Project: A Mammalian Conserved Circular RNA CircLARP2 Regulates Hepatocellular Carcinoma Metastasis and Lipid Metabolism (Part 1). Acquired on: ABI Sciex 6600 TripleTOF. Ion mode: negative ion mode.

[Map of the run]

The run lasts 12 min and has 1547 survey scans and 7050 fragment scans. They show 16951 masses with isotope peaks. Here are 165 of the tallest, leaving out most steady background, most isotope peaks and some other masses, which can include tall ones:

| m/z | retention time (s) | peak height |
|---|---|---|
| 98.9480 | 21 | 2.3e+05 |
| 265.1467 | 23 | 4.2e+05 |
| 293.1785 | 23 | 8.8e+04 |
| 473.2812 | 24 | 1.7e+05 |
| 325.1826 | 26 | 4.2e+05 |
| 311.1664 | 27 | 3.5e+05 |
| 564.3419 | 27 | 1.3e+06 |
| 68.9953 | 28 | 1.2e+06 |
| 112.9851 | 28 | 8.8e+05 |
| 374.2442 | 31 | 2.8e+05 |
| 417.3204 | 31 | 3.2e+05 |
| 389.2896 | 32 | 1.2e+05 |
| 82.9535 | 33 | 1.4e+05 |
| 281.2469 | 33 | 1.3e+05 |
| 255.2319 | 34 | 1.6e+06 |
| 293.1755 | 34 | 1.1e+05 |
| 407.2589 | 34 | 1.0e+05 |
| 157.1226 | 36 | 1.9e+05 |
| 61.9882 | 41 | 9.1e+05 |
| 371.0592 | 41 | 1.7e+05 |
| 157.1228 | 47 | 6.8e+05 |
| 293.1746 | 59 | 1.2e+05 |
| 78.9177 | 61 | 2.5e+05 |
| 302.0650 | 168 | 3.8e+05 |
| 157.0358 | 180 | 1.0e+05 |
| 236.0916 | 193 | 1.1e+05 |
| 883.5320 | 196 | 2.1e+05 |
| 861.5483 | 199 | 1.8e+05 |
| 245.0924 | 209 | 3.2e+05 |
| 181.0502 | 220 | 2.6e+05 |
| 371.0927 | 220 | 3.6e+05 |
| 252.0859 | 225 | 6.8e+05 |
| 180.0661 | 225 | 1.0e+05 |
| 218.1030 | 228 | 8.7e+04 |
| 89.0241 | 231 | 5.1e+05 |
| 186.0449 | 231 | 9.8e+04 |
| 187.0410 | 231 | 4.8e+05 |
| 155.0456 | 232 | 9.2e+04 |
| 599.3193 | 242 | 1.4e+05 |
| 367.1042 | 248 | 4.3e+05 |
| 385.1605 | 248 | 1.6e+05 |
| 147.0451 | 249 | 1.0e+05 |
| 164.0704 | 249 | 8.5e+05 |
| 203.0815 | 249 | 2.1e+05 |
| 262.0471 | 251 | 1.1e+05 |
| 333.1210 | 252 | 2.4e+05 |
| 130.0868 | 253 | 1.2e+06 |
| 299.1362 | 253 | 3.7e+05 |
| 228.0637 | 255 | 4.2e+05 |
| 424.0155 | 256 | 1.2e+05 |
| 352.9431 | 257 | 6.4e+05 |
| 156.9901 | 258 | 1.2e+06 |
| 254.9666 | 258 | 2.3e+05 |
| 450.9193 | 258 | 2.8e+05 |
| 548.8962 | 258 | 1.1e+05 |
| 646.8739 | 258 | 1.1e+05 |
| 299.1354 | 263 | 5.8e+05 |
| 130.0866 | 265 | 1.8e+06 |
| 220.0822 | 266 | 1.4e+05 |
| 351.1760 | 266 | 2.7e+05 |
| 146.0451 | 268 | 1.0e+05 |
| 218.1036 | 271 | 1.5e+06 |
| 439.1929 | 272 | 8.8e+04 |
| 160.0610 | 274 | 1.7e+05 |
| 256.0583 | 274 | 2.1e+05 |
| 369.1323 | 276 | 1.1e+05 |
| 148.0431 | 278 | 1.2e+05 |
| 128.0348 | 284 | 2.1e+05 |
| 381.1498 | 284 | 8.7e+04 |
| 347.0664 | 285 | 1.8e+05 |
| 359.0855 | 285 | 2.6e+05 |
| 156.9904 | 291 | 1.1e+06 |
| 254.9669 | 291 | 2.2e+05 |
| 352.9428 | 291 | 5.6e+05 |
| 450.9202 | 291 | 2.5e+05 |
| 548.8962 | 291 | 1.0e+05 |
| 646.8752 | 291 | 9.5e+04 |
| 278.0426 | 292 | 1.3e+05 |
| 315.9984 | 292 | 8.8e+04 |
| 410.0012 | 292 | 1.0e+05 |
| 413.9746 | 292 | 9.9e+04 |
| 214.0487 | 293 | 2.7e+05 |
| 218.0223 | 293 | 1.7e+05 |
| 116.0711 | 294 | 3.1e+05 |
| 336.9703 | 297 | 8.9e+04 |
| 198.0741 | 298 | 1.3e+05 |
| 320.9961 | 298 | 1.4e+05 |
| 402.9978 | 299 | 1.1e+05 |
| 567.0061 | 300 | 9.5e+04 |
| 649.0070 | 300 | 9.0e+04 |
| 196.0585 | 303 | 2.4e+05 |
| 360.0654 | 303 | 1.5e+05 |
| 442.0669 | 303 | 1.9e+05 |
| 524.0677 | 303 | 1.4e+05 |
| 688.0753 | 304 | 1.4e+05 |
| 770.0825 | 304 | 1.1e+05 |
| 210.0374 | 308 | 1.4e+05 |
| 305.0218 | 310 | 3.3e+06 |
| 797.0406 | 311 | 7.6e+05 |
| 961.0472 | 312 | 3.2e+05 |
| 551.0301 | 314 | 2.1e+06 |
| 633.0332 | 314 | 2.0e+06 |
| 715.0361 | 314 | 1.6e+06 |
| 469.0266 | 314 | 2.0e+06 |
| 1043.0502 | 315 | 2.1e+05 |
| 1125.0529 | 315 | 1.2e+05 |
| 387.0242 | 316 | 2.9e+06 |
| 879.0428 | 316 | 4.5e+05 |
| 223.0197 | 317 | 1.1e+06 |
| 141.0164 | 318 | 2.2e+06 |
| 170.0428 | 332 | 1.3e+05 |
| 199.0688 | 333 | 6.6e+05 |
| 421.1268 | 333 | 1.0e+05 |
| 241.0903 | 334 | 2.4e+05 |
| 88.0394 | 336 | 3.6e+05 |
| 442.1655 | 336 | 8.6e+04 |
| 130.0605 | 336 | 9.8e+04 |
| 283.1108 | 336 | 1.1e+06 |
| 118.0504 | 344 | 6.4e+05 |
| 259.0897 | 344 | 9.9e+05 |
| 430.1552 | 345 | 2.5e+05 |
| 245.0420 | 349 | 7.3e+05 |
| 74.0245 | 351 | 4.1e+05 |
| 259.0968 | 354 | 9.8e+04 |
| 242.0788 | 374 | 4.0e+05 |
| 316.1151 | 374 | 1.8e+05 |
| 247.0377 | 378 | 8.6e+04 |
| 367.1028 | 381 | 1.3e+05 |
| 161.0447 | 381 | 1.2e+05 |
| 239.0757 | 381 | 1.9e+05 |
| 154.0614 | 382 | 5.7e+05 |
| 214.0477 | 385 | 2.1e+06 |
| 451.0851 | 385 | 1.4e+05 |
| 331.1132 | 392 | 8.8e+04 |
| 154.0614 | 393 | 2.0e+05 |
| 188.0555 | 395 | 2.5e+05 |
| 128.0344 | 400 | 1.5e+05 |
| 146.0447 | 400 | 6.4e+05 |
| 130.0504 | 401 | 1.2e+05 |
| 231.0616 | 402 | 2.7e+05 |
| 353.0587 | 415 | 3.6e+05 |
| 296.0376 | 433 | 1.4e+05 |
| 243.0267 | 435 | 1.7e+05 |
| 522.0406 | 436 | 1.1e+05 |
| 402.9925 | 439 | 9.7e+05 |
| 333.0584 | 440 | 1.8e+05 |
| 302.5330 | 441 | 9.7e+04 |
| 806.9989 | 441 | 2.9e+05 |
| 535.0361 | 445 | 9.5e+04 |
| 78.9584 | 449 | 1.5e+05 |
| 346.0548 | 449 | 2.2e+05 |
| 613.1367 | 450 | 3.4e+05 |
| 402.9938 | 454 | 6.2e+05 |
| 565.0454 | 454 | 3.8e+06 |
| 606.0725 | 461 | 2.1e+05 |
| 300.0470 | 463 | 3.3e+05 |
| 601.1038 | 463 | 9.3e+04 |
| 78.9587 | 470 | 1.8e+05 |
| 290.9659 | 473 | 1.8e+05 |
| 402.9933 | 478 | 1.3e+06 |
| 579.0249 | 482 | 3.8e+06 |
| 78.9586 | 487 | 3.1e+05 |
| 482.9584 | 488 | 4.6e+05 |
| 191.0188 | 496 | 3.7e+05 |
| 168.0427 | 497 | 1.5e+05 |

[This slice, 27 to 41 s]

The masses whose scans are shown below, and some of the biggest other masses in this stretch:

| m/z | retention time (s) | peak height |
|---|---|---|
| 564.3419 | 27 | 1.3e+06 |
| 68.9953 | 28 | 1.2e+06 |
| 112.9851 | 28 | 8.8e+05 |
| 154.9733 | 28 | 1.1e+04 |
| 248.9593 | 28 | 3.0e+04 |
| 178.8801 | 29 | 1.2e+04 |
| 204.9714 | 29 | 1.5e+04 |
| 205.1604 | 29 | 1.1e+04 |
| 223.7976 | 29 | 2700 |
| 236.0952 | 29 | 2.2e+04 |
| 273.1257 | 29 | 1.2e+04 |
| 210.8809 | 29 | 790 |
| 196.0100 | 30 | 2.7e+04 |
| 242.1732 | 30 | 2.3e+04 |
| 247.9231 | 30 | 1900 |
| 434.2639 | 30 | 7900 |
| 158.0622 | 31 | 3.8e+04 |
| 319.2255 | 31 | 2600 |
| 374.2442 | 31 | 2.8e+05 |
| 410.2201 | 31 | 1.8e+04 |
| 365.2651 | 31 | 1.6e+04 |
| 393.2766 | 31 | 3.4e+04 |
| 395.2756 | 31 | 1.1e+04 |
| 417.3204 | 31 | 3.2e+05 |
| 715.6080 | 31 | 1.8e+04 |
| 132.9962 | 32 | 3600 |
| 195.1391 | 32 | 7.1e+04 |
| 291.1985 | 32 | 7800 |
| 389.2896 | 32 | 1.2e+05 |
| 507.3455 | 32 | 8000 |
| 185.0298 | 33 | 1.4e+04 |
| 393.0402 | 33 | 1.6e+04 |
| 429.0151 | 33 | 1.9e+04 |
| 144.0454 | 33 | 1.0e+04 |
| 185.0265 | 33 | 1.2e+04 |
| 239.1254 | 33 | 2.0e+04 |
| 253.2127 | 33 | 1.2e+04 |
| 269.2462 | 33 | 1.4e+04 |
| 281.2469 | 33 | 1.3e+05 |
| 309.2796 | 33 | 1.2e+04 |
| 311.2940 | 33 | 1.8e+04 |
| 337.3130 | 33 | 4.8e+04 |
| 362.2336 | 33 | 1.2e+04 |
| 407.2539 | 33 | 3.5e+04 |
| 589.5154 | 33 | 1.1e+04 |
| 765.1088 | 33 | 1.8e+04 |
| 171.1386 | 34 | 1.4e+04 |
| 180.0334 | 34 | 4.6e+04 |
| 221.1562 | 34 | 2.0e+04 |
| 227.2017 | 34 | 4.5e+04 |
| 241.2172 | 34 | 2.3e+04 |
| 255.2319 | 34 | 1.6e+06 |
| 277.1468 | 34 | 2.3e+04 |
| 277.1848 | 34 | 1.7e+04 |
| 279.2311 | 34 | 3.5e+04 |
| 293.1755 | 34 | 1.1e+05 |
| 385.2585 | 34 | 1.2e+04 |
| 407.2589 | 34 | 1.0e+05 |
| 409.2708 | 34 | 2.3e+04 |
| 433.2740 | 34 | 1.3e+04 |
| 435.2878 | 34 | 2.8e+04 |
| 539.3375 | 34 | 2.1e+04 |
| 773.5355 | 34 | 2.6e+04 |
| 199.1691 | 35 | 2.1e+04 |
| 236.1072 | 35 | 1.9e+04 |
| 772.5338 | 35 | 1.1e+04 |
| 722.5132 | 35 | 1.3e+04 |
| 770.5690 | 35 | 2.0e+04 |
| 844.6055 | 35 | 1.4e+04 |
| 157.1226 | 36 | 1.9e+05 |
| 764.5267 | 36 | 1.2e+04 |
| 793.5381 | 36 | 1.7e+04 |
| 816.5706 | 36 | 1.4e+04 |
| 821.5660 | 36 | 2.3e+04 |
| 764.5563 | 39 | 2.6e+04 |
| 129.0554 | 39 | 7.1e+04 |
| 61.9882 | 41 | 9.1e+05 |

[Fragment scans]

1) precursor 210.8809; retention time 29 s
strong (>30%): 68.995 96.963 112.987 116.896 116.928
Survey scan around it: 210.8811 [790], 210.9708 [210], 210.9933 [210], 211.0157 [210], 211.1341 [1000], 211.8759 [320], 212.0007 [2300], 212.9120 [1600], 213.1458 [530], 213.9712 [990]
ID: Reads as inorganic or metal-containing ion. (p = 0.65) The spectrum may be mixed.

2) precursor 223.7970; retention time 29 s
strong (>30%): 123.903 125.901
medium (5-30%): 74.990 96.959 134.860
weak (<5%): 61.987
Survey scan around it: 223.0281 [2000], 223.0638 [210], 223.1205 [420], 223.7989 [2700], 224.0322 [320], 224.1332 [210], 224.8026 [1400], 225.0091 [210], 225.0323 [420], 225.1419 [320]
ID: Reads as inorganic or metal-containing ion. (p = 0.80)

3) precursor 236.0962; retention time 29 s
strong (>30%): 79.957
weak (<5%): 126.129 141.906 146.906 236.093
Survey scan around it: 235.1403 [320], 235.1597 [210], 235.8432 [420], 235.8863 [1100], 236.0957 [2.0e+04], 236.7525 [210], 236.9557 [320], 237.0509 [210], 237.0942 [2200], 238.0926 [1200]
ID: Tentative formulas, best first: C9H18NO4S- 0.45.

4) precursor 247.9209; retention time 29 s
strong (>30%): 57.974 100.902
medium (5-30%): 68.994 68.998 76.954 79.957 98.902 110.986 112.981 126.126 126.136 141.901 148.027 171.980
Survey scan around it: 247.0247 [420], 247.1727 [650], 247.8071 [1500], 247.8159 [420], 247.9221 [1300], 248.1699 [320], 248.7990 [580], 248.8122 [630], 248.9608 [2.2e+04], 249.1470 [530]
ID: Reads as inorganic or metal-containing ion. (p = 0.65) The spectrum may be mixed.

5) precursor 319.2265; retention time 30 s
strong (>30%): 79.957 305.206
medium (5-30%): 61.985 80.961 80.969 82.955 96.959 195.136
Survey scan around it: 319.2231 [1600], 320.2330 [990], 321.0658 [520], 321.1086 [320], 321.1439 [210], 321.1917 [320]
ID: Best ion formula, uncertain: C18H32NaO3-. Another ion of the same compound would help confirm this.

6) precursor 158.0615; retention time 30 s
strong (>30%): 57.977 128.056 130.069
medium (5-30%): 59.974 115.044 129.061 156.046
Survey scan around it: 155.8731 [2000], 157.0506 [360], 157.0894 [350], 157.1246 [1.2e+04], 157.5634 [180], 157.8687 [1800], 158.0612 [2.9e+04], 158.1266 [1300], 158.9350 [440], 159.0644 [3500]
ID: The ion is C10H8NO-. A better scan would help confirm this. Much of the strong signal is not assigned to this ion.

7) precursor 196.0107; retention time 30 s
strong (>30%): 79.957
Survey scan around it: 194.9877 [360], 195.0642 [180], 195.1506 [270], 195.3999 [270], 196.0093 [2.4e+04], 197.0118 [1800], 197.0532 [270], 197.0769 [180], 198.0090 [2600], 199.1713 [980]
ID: Likely formula C5H11NO3S2 ([M-H]-, ion C5H10NO3S2-). A better scan would help confirm this. (p = 0.90).
Chance of each structure for C5H11NO3S2 [M-H]-:
- CCN(CC)C(=S)S(=O)(=O)O (in silico) 12%
- none of these 88%

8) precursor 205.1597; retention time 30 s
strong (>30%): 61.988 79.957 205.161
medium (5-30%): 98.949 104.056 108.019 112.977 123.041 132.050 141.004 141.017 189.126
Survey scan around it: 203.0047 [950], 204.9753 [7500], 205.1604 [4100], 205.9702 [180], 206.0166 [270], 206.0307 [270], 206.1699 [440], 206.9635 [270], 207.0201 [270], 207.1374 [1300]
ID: Best ion formula, uncertain: C14H21O-. May be an in-source fragment. Much of the strong signal is not assigned to this ion. The spectrum may be mixed.

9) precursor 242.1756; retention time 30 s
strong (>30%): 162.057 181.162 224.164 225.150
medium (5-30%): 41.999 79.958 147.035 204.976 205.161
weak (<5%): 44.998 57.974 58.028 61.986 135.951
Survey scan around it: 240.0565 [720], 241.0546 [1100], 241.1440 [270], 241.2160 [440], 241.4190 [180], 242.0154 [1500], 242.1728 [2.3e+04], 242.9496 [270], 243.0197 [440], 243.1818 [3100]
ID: Likely formula C13H25NO3 ([M-H]-, ion C13H24NO3-). (p = 0.97). Class: Fatty Acyls.
Chance of each structure for C13H25NO3 [M-H]-:
- 13-amino-13-oxotridecanoic acid, NC(=O)CCCCCCCCCCCC(=O)O (in silico) 16%
- none of these 84%
Assigned peaks:
- 41.999 CNO-
- 44.998 CHO2-
- 224.164 C13H22NO2- (H2O lost)
- 225.150 C13H21O3- (NH3 lost)

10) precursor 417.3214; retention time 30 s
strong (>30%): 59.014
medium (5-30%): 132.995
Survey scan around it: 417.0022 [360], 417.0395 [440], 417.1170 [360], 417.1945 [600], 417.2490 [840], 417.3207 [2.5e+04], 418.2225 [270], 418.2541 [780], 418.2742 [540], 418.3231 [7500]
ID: Best ion formula, uncertain: C23H45O6-. (p = 0.74).
Assigned peaks:
- 59.014 C2H3O2-

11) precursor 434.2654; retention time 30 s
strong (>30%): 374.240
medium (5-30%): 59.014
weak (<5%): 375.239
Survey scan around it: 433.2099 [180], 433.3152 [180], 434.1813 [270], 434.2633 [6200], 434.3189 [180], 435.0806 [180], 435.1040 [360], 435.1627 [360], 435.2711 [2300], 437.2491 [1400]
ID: Best ion formula, uncertain: C23H36N3O5-. A better scan would help confirm this. Much of the strong signal is not assigned to this ion.

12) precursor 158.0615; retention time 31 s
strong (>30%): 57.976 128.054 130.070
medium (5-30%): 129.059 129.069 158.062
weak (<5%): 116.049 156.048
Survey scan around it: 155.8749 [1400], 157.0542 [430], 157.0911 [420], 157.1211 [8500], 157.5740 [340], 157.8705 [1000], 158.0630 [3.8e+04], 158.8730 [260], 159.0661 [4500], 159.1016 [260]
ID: Likely formula C10H9NO ([M-H]-, ion C10H8NO-).

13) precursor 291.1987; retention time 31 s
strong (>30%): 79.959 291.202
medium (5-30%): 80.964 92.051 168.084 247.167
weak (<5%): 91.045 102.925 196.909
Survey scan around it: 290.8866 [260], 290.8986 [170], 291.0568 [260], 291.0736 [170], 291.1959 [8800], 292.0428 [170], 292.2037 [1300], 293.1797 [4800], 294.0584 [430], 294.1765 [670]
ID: The ion is C15H31O3S-. A better scan would help confirm this. Much of the strong signal is not assigned to this ion.

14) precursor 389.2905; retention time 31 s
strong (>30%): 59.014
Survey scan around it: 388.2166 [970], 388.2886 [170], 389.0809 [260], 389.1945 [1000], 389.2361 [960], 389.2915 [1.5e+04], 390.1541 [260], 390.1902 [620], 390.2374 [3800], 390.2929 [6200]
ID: Best ion formula, uncertain: C21H41O6-. A better scan would help confirm this. (p = 0.85).
Assigned peaks:
- 59.014 C2H3O2-

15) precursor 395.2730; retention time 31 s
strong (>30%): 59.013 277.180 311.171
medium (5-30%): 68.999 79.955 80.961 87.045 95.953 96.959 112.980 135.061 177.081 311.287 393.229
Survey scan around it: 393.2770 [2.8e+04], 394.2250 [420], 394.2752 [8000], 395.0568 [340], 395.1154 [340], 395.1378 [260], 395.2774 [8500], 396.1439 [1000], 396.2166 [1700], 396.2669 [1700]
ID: Low-mass fragments fit 87.045 C4H7O2-, 59.013 C2H3O2-.

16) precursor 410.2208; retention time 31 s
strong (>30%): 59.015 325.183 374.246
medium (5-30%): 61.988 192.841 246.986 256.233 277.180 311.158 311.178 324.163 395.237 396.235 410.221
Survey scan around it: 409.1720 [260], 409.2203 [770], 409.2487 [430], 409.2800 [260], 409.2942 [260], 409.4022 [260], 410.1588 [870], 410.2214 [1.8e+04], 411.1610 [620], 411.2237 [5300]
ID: Elutes with scan 11, and together they fit one molecule, C21H33N3O3, as [M+CH3COO]- there and [M+Cl]- here. That would make the ion C21H33ClN3O3-.

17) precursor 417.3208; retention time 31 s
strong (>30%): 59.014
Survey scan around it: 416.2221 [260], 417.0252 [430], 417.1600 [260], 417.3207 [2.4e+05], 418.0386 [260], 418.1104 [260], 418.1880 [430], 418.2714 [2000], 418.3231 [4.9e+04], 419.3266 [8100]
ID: The ion is C23H45O6-. A better scan would help confirm this. (p = 0.96).
Assigned peaks:
- 59.014 C2H3O2-

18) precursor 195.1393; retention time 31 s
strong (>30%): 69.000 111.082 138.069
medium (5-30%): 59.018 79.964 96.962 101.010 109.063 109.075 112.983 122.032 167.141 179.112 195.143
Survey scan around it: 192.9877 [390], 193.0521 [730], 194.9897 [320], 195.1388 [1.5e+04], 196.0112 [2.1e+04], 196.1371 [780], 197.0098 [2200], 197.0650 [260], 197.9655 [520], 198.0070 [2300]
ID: Likely formula C12H20O2 ([M-H]-, ion C12H19O2-). A better scan would help confirm this. (p = 0.75).
Assigned peaks:
- 69.000 C3HO2-
- 111.082 C7H11O- (C5H8O lost)

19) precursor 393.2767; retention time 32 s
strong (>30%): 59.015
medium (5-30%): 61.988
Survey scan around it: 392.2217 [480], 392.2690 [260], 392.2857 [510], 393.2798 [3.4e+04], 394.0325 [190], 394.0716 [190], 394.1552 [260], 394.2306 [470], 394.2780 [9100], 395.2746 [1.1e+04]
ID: Comes out with scan 10, and together they fit one molecule, C21H42O4, as [M+CH3COO]- there and [M+Cl]- here. Without that clue: Low-mass fragments fit 59.015 C2H3O2-. Tentative formulas, best first: C21H42ClO4- 0.25.

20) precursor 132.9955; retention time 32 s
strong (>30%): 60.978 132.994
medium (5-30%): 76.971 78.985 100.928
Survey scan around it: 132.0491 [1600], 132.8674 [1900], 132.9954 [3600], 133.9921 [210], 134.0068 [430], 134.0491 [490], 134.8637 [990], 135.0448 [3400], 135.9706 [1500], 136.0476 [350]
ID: Reads as inorganic or metal-containing ion. (p = 0.65)

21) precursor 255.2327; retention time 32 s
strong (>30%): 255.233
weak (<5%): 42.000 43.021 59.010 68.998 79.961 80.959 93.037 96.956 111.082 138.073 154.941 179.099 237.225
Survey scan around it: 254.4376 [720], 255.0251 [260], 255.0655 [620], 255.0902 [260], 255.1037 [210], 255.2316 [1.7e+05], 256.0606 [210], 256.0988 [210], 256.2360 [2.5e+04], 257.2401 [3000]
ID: The ion is C16H31O2-. A better scan would help confirm this.

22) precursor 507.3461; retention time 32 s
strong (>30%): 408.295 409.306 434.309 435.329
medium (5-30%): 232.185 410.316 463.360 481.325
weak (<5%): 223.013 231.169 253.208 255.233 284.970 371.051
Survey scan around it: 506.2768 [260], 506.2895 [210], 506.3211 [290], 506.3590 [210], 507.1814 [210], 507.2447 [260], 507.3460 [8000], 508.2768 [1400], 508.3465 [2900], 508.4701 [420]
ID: Precursor loses CO2 to 463.360. Tentative formulas, best first: C25H51N2O6S- 0.13.

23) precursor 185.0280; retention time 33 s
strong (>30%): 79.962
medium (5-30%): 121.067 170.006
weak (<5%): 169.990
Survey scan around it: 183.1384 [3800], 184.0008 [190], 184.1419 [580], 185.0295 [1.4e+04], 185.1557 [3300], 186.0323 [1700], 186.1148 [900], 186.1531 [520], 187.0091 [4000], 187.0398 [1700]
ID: Best ion formula, uncertain: C8H9O3S-. Another ion of the same compound would help confirm this. Much of the strong signal is not assigned to this ion.

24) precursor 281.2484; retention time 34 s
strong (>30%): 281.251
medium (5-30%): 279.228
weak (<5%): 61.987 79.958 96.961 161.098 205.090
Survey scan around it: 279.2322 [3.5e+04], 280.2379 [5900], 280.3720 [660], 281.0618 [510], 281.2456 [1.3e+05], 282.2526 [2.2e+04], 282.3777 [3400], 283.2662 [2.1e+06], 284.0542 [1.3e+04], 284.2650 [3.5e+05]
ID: The ion is C18H33O2-. May be an in-source fragment.

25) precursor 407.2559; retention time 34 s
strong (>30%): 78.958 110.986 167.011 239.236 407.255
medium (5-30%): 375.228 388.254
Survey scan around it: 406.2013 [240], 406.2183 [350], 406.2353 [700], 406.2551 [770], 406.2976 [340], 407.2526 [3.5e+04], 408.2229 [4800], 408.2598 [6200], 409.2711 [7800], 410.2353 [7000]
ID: The ion is C20H40O6P-. (p = 0.95).
Assigned peaks:
- 78.958 O3P-
- 110.986 CH4O4P-
- 167.011 C4H8O5P-
- 239.236 C16H31O-
- 375.228 C19H36O5P- (CH4O lost)
- 407.255 precursor

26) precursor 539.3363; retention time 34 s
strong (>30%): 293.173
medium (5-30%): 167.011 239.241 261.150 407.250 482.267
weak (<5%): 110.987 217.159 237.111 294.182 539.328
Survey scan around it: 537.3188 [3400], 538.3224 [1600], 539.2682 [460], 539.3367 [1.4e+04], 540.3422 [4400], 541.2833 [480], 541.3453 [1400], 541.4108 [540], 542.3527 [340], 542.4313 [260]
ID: Best ion formula, uncertain: C33H47O6-. Another ion of the same compound would help confirm this. (p = 0.68).
Assigned peaks:
- 261.150 C16H21O3-
- 293.173 C17H25O4-

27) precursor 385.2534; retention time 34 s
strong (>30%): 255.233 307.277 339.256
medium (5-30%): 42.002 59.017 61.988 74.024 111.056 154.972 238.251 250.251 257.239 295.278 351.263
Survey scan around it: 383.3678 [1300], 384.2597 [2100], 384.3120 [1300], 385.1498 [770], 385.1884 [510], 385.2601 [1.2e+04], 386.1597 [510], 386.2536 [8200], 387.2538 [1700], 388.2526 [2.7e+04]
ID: The ion is C20H37N2O3S-. (p = 0.94). Class: Carboxylic acids and derivatives.
Assigned peaks:
- 74.024 C2H4NO2-
- 111.056 C5H7N2O-
- 255.233 C16H31O2-
- 295.278 C18H35N2O- (C2H2O2S lost)
- 307.277 C19H35N2O- (CH2O2S lost)
- 351.263 C20H35N2O3- (H2S lost)

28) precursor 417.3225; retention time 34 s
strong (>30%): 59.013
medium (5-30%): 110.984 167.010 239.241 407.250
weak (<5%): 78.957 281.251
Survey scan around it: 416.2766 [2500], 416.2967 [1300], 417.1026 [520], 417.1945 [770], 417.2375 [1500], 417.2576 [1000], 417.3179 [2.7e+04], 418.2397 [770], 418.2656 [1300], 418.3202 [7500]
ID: Best ion formula, uncertain: C23H45O6-. A better scan would help confirm this. (p = 0.87).
Assigned peaks:
- 59.013 C2H3O2-

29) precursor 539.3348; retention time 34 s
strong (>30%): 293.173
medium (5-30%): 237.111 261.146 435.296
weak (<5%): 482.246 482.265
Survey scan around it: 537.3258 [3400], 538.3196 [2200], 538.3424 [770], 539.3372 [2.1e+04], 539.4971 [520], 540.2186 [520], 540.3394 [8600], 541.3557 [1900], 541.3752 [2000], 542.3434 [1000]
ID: Best ion formula, uncertain: C33H47O6-. Another ion of the same compound would help confirm this. (p = 0.55).
Assigned peaks:
- 237.111 C13H17O4-
- 293.173 C17H25O4-

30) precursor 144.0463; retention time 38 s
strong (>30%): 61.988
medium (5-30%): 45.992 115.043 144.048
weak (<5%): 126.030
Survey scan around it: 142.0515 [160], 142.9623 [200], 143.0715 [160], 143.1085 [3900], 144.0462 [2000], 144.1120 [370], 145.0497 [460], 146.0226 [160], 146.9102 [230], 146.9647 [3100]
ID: The ion is C9H6NO-. A better scan would help confirm this. Much of the strong signal is not assigned to this ion.

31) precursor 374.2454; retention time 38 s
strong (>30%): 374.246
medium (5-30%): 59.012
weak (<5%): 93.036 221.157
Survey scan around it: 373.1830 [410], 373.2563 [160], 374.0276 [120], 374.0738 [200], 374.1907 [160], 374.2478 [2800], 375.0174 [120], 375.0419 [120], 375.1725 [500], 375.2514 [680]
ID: Comes out with scan 11, and the two masses fit one molecule, C21H33N3O3, as [M+CH3COO]- there and [M-H]- here. That would make the ion C21H32N3O3-.

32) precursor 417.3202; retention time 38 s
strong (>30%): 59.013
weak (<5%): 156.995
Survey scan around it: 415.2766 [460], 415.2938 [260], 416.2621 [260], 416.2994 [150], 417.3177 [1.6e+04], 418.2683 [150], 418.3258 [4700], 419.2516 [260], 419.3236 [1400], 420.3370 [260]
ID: The ion is C23H45O6-. A better scan would help confirm this. (p = 0.91).
Assigned peaks:
- 59.013 C2H3O2-

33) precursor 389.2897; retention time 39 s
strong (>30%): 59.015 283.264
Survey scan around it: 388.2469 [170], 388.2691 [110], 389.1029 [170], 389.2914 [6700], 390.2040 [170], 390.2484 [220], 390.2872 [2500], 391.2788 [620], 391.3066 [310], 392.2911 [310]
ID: The ion is C21H41O6-. A better scan would help confirm this. Much of the strong signal is not assigned to this ion.

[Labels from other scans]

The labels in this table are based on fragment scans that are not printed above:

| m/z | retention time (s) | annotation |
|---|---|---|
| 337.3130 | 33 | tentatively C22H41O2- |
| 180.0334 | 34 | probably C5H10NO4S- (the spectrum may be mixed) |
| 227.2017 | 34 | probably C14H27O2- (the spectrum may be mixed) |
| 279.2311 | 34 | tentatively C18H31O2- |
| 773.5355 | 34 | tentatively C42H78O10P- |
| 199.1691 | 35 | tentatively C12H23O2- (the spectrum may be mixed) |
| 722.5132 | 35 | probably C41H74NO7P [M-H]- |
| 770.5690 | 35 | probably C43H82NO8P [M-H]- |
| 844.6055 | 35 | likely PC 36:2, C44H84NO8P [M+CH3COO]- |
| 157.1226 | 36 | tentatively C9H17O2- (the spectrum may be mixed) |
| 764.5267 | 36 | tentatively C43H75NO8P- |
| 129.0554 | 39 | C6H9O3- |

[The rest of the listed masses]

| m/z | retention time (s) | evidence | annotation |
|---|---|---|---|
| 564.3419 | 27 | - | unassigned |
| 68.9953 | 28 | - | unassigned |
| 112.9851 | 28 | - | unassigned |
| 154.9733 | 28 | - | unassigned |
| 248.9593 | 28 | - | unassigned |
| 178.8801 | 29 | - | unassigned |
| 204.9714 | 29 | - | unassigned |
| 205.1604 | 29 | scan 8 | tentatively C14H21O- (the spectrum may be mixed) |
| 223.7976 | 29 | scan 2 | probably an inorganic or metal-containing ion |
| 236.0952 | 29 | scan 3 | unassigned |
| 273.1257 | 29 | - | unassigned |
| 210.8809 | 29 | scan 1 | probably an inorganic or metal-containing ion |
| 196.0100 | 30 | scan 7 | probably C5H11NO3S2 [M-H]- |
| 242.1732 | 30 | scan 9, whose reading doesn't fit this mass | unassigned |
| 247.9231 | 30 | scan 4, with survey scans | probably an isotope peak of 245.9232 |
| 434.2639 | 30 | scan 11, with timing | probably [M+CH3COO]- of the molecule that gives 374.2442 (tentatively C21H33N3O3) |
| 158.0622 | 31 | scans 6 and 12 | probably C10H9NO [M-H]- |
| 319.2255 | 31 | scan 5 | tentatively C18H32NaO3- |
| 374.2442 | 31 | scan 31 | tentatively C21H32N3O3-, which with 434.2639 and 410.2201 fits [M-H]- of C21H33N3O3 |
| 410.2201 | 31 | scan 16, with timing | probably [M+Cl]- of the molecule that gives 374.2442 (tentatively C21H33N3O3) |
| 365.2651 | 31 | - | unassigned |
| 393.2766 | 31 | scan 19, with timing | probably [M+Cl]- of the molecule that gives 417.3204 (tentatively C21H42O4) |
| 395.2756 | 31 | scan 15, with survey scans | probably an isotope peak of 393.2766 |
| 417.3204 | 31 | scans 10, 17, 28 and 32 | tentatively C23H45O6-, which with 393.2766 and 715.6080 fits [M+CH3COO]- of C21H42O4 |
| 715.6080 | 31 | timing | probably [2M-H]- of the molecule that gives 417.3204 (tentatively C21H42O4) |
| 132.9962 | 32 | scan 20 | probably an inorganic or metal-containing ion |
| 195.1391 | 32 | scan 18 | probably C12H20O2 [M-H]- |
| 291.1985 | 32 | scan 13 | probably C15H31O3S- (the spectrum may be mixed) |
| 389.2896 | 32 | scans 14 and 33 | tentatively C21H41O6- |
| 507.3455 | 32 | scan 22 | unassigned |
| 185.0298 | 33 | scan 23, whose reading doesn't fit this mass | unassigned |
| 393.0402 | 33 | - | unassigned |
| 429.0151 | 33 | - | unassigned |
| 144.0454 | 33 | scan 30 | probably C9H6NO- (the spectrum may be mixed) |
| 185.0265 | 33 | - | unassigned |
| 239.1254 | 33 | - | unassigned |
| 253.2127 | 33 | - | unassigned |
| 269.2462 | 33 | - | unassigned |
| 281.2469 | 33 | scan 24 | probably C18H33O2- |
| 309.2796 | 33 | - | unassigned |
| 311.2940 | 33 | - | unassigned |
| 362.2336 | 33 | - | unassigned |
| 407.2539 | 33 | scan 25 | C20H40O6P- |
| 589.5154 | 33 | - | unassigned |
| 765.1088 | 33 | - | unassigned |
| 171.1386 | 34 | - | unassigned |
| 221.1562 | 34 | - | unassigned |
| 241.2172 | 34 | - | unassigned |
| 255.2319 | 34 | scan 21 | probably C16H31O2- |
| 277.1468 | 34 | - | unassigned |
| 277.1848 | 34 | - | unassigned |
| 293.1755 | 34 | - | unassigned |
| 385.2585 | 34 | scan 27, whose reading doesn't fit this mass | unassigned |
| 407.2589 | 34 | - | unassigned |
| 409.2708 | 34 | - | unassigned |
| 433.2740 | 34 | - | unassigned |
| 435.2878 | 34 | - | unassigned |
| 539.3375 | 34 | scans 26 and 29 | tentatively C33H47O6- |
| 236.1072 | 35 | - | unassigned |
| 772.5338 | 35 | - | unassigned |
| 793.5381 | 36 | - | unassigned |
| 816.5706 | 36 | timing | probably [M+HCOO]- of the molecule that gives 770.5690 (C43H82NO8P) |
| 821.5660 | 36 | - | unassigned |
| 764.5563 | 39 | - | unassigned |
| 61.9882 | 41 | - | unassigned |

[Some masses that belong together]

- At 31 s, 3 masses probably come from one molecule, C21H33N3O3: 374.2442 [M-H]-, 434.2639 [M+CH3COO]- and 410.2201 [M+Cl]-.
- At 31 s, 3 masses probably come from one molecule, C21H42O4: 417.3204 [M+CH3COO]-, 393.2766 [M+Cl]- and 715.6080 [2M-H]-.
- At 35 s, 2 masses probably come from one molecule, C43H82NO8P: 770.5690 [M-H]- and 816.5706 [M+HCOO]-.